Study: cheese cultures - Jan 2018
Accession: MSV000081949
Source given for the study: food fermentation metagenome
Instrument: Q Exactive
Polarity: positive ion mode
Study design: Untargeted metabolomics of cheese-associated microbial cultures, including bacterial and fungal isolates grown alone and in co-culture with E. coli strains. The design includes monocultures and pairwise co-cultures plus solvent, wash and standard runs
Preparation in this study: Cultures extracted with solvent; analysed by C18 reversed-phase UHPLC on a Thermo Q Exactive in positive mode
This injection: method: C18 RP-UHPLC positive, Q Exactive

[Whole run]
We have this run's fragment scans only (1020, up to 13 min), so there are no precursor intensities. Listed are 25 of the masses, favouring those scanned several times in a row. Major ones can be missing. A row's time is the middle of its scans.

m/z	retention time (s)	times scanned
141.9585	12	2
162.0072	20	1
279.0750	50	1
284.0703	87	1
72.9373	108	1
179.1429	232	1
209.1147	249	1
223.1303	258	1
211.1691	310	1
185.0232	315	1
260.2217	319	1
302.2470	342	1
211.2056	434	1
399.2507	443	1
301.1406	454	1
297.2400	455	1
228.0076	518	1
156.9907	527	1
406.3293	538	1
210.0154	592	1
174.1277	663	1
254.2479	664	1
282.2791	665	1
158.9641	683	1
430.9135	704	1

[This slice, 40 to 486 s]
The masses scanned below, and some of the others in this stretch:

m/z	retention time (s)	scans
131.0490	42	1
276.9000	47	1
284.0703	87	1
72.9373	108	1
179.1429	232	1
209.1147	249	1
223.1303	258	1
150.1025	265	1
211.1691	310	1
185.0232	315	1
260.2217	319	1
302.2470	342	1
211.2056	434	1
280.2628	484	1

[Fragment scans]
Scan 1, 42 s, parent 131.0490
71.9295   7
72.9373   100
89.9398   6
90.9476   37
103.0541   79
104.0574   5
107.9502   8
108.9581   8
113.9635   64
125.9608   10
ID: Composition C9H7O+; not identified further. Some main peaks are unassigned, so the spectrum may be mixed.

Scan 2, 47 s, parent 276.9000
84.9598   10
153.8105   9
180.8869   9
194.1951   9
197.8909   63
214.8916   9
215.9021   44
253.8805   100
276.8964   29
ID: Reads as inorganic or metal-containing ion.

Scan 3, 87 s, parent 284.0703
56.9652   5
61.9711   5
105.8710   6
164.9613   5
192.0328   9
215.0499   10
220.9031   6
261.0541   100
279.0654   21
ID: Reads as metal adduct ion.

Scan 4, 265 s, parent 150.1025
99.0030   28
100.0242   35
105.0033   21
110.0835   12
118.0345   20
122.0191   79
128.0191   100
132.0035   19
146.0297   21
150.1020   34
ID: Best ion formula, uncertain: C8H12N3+. Some main peaks are unassigned, so the spectrum may be mixed.

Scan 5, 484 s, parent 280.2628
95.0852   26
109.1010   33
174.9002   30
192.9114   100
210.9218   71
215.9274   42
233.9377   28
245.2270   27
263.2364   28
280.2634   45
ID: Composition C18H34NO+; not identified further. This scan alone may not settle the call. Some main peaks are unassigned, so the spectrum may be mixed.

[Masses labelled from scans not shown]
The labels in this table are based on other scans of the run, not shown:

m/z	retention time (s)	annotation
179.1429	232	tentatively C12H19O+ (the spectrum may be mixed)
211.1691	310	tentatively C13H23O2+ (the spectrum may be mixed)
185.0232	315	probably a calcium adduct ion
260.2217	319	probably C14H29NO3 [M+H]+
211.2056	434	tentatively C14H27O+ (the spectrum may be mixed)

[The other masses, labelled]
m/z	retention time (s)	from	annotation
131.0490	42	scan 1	probably C9H7O+ (the spectrum may be mixed)
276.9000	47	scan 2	probably an inorganic or metal-containing ion
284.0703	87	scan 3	probably a metal adduct ion
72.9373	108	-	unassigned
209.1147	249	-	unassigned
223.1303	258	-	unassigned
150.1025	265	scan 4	tentatively C8H12N3+ (the spectrum may be mixed)
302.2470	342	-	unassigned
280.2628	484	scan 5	probably C18H34NO+ (the spectrum may be mixed)